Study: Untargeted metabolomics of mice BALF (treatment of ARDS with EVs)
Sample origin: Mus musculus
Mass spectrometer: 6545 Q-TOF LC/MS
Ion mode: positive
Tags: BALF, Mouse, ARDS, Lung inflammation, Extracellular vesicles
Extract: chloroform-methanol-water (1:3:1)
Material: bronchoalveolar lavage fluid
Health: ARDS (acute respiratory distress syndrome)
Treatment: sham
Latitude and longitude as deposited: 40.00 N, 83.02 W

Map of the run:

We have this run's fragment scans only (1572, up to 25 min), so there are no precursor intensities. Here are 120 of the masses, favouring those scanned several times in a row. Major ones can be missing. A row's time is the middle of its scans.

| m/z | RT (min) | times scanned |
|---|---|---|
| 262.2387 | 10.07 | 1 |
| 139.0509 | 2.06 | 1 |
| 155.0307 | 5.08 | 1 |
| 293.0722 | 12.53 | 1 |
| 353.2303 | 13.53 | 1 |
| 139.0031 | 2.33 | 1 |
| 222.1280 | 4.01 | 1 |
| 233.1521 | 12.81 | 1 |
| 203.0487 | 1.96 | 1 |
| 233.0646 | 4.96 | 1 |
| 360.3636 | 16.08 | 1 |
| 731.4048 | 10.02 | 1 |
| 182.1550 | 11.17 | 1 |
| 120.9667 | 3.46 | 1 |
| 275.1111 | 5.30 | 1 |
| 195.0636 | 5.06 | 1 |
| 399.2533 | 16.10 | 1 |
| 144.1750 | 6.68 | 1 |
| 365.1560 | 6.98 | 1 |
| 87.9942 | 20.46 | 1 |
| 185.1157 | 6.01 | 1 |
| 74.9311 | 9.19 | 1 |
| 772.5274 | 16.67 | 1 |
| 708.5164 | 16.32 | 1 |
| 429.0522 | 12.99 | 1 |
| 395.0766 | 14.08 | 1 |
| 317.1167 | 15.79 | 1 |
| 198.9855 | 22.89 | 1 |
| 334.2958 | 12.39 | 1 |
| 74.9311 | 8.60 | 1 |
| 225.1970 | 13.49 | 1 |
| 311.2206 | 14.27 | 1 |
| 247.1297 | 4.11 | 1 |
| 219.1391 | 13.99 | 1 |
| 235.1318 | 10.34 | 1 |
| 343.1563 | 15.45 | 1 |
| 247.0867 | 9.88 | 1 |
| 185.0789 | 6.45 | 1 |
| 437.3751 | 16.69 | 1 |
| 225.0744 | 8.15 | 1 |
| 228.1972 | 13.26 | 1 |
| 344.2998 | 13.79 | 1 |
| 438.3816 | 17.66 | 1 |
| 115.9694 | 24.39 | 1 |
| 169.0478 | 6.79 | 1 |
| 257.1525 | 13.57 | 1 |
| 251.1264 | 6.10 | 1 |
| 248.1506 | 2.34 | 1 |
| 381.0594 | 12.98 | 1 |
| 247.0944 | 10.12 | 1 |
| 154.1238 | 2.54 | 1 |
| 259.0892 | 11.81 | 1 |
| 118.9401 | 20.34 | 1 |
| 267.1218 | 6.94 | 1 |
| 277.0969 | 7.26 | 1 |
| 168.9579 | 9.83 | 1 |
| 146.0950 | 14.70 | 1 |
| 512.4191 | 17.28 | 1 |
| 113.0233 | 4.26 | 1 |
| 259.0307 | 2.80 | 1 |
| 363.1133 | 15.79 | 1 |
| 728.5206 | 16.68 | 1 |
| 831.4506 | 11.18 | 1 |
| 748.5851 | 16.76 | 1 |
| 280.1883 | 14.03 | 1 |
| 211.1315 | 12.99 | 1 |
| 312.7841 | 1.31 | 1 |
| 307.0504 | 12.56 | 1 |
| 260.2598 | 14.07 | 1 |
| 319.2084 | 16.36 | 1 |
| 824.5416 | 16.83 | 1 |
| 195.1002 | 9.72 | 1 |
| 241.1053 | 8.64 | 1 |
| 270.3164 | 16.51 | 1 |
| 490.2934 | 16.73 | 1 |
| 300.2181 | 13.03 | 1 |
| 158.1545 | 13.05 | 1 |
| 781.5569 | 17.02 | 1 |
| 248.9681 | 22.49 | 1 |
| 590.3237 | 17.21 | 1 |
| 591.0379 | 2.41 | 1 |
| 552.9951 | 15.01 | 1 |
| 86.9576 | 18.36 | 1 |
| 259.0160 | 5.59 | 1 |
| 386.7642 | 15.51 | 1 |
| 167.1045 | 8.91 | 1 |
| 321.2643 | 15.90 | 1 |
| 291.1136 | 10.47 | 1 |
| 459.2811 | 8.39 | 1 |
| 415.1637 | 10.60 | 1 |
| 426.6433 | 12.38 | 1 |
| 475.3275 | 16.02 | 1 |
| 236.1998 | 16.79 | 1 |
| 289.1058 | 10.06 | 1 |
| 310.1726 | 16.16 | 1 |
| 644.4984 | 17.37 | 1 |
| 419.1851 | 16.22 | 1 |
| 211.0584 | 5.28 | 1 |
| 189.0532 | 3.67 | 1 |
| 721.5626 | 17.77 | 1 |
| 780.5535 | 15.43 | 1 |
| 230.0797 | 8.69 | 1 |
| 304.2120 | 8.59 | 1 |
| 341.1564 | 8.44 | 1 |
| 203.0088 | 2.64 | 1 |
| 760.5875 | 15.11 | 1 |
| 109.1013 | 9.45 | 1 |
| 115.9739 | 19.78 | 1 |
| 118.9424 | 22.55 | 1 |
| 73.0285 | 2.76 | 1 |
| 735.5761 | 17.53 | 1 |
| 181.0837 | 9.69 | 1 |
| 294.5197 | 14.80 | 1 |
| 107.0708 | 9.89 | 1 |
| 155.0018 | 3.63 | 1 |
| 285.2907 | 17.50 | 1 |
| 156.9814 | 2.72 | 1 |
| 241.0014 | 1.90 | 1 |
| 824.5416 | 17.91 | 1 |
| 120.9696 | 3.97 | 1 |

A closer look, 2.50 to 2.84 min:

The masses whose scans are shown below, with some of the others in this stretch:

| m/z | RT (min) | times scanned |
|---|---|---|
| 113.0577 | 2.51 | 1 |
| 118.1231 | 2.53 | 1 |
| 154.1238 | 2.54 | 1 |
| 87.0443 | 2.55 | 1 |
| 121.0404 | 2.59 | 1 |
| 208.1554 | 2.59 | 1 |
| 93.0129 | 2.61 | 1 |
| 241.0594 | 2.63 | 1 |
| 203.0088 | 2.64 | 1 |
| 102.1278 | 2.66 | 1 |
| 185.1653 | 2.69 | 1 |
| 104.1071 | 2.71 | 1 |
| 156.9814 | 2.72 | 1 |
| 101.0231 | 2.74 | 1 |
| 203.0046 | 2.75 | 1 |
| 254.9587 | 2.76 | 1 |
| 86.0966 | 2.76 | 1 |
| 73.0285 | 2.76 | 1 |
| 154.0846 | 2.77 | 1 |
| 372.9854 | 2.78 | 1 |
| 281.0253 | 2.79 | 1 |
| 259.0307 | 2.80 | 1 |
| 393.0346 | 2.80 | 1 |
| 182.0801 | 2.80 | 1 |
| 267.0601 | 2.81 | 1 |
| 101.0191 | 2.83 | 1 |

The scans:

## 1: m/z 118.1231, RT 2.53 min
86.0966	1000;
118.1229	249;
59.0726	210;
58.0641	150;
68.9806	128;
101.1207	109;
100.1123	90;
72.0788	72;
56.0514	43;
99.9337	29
Ion formula C6H16NO+; adduct and structure open. Confidence 1.00.
Chance of each structure for C6H15NO [M+H]+:
  N,N-diethylethanamine oxide, CC[N+]([O-])(CC)CC 11%
  something else 89%
Annotated peaks:
  m/z 118.1229 C6H16NO+ (precursor)
  m/z 100.1123 C6H14N+ loss of H2O
  m/z 86.0966 C5H12N+ loss of CH4O

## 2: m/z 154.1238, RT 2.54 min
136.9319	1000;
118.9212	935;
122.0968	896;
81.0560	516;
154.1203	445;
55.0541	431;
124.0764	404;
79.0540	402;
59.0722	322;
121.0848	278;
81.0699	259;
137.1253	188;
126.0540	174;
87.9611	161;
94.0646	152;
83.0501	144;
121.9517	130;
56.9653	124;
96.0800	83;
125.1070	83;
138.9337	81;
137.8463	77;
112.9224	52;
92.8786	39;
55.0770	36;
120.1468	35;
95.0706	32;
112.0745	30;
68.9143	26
Tentative composition C9H16NO+.

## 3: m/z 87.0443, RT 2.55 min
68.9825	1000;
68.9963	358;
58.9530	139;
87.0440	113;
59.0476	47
C4H7O2+; most likely C4H6O2 as [M+H]+. No structure assigned. Much of the strong signal is not assigned to this ion.

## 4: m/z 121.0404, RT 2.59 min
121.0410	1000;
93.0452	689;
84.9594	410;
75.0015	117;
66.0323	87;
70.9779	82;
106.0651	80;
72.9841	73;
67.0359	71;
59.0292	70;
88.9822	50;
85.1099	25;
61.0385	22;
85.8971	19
Ion formula C6H5N2O+; adduct and structure open.

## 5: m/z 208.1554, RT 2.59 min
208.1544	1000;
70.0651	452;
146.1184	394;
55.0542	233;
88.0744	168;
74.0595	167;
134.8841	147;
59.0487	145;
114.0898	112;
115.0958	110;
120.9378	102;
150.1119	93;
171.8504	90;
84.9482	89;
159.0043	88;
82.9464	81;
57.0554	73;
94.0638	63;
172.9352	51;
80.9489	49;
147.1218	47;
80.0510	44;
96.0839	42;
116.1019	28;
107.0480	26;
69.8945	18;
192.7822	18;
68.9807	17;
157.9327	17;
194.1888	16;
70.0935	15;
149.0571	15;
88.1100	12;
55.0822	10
C9H22NO4+; most likely C9H21NO4 as [M+H]+. No structure assigned. Confidence 0.80.
Chance of each structure for C9H21NO4 [M+H]+:
  1-(3-hydroxypropylamino)-3-(2-methoxyethoxy)propan-2-ol, COCCOCC(O)CNCCCO 4%
  1-[2-[bis(1-hydroxyethyl)amino]ethoxy]propan-2-ol, CC(O)COCCN(C(C)O)C(C)O 4%
  1-[1-hydroxyethyl-[2-(2-methoxyethoxy)ethyl]amino]ethanol, COCCOCCN(C(C)O)C(C)O 3%
  something else 89%
Annotated peaks:
  m/z 208.1544 C9H22NO4+ (precursor)
  m/z 150.1119 C6H16NO3+ loss of C3H6O
  m/z 146.1184 C7H16NO2+ loss of C2H6O2
  m/z 74.0595 C3H8NO+
  m/z 70.0651 C4H8N+
  m/z 59.0487 C3H7O+
  m/z 55.0542 C4H7+

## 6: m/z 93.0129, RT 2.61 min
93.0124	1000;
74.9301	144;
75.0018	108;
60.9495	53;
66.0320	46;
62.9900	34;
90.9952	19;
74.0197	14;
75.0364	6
Tentative composition CH5N2OS+. A better scan would help confirm this.

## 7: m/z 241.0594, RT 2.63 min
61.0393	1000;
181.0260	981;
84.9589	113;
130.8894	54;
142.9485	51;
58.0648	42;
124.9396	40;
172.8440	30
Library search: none. Formula candidates: C6H14N2O6P+ 0.09.

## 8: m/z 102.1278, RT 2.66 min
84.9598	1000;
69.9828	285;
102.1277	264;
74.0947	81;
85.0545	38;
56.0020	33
Ion formula C6H16N+; adduct and structure open. Much of the strong signal is not assigned to this ion.

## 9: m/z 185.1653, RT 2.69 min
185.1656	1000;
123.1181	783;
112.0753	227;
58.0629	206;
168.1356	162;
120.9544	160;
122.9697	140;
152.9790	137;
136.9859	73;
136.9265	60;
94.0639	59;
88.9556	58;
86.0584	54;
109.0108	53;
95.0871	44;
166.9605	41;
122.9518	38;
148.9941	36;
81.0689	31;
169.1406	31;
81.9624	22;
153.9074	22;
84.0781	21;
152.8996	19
Ion formula C10H21N2O+; adduct and structure open. A better scan would help confirm this. Confidence 0.98.
Annotated peaks:
  m/z 185.1656 C10H21N2O+ (precursor)
  m/z 123.1181 C9H15+ loss of CH6N2O
  m/z 112.0753 C6H10NO+ loss of C4H11N

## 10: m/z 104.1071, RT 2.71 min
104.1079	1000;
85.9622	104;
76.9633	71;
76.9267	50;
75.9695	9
Tentative composition C5H14NO+.

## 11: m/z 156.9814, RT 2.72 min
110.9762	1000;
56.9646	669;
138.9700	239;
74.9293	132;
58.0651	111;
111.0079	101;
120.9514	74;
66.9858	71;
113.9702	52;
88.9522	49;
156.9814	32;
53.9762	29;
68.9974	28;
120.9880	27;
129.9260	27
Reads as inorganic or metal-containing ion. Confidence 0.80.

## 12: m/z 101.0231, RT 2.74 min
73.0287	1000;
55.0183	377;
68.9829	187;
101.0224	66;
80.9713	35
Ion formula C4H5O3+; adduct and structure open. Confidence 1.00.
Annotated peaks:
  m/z 73.0287 C3H5O2+ loss of CO
  m/z 55.0183 C3H3O+ loss of CH2O2

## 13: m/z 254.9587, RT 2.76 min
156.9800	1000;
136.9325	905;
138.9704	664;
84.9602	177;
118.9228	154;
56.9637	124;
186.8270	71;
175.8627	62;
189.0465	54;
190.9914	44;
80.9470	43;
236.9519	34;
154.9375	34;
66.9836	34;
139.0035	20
Reads as inorganic or metal-containing ion. Confidence 0.80.

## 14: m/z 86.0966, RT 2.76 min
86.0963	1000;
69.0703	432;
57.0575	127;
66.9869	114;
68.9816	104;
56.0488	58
C5H12N+; most likely C5H11N as [M+H]+. No structure assigned. Confidence 0.93.
Chance of each structure for C5H11N [M+H]+:
  Piperidine, C1CCNCC1 41%
  3-methylbutan-1-imine, CC(C)CC=N 8%
  pent-1-en-2-amine, C=C(N)CCC 7%
  something else 44%
Annotated peaks:
  m/z 86.0963 C5H12N+ (precursor)
  m/z 69.0703 C5H9+ loss of NH3
  m/z 56.0488 C3H6N+ loss of C2H6

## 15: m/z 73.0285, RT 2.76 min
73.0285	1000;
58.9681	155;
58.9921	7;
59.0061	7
Tentative composition C3H5O2+. Possibly formed in the source.

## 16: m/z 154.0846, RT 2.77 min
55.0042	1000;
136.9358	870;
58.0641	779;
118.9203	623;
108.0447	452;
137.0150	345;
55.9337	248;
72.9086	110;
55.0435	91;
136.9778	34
Tentative composition C6H13NNaO2+. This ion alone may not settle the call. Much of the strong signal is not assigned to this ion.

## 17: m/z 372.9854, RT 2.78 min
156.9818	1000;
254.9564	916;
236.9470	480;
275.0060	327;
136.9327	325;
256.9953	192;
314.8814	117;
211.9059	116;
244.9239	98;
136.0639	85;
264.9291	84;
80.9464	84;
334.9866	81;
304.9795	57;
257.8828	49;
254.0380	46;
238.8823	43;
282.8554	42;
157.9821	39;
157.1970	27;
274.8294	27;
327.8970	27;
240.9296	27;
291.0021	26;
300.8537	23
Reads as inorganic or metal-containing ion. Confidence 0.80.

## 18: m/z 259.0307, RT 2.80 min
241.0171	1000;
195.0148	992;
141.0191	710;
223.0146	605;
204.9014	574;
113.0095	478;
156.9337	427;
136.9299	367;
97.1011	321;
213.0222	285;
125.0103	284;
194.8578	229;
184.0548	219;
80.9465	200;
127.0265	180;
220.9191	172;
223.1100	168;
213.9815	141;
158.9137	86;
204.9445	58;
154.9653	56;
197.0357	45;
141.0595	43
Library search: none. No confident formula. Losses from the precursor: CH2O2 + H2O to 195.0148.

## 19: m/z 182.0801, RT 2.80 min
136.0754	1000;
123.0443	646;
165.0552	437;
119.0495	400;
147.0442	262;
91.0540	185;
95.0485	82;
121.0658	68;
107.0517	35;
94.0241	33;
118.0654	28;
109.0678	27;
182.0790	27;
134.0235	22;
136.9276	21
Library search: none. No confident formula.

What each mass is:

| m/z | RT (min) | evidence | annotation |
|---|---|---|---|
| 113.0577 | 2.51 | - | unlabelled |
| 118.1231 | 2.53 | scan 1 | C6H16NO+ |
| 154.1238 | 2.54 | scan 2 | tentatively C9H16NO+ |
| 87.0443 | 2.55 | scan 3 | probably C4H6O2 [M+H]+ (the spectrum may be mixed) |
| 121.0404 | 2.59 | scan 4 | probably C6H5N2O+ |
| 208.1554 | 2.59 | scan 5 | probably C9H21NO4 [M+H]+ |
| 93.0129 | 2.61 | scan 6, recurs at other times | tentatively CH5N2OS+ (perhaps background, or a peak's tail) |
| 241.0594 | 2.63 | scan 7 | unlabelled |
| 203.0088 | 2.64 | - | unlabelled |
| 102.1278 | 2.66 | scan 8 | probably C6H16N+ (the spectrum may be mixed) |
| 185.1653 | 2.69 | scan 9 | probably C10H21N2O+ |
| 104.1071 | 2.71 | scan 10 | tentatively C5H14NO+ |
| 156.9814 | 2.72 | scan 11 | probably an inorganic or metal-containing ion |
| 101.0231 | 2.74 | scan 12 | C4H5O3+ |
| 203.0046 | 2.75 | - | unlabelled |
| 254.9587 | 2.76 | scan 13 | probably an inorganic or metal-containing ion |
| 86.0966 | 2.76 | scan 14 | probably C5H11N [M+H]+ |
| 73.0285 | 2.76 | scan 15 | tentatively C3H5O2+ |
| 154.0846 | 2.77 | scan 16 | tentatively C6H13NNaO2+ (the spectrum may be mixed) |
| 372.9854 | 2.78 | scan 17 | probably an inorganic or metal-containing ion |
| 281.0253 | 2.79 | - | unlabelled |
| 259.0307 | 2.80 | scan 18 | unlabelled |
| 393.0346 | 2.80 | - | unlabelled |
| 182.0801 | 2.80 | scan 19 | unlabelled |
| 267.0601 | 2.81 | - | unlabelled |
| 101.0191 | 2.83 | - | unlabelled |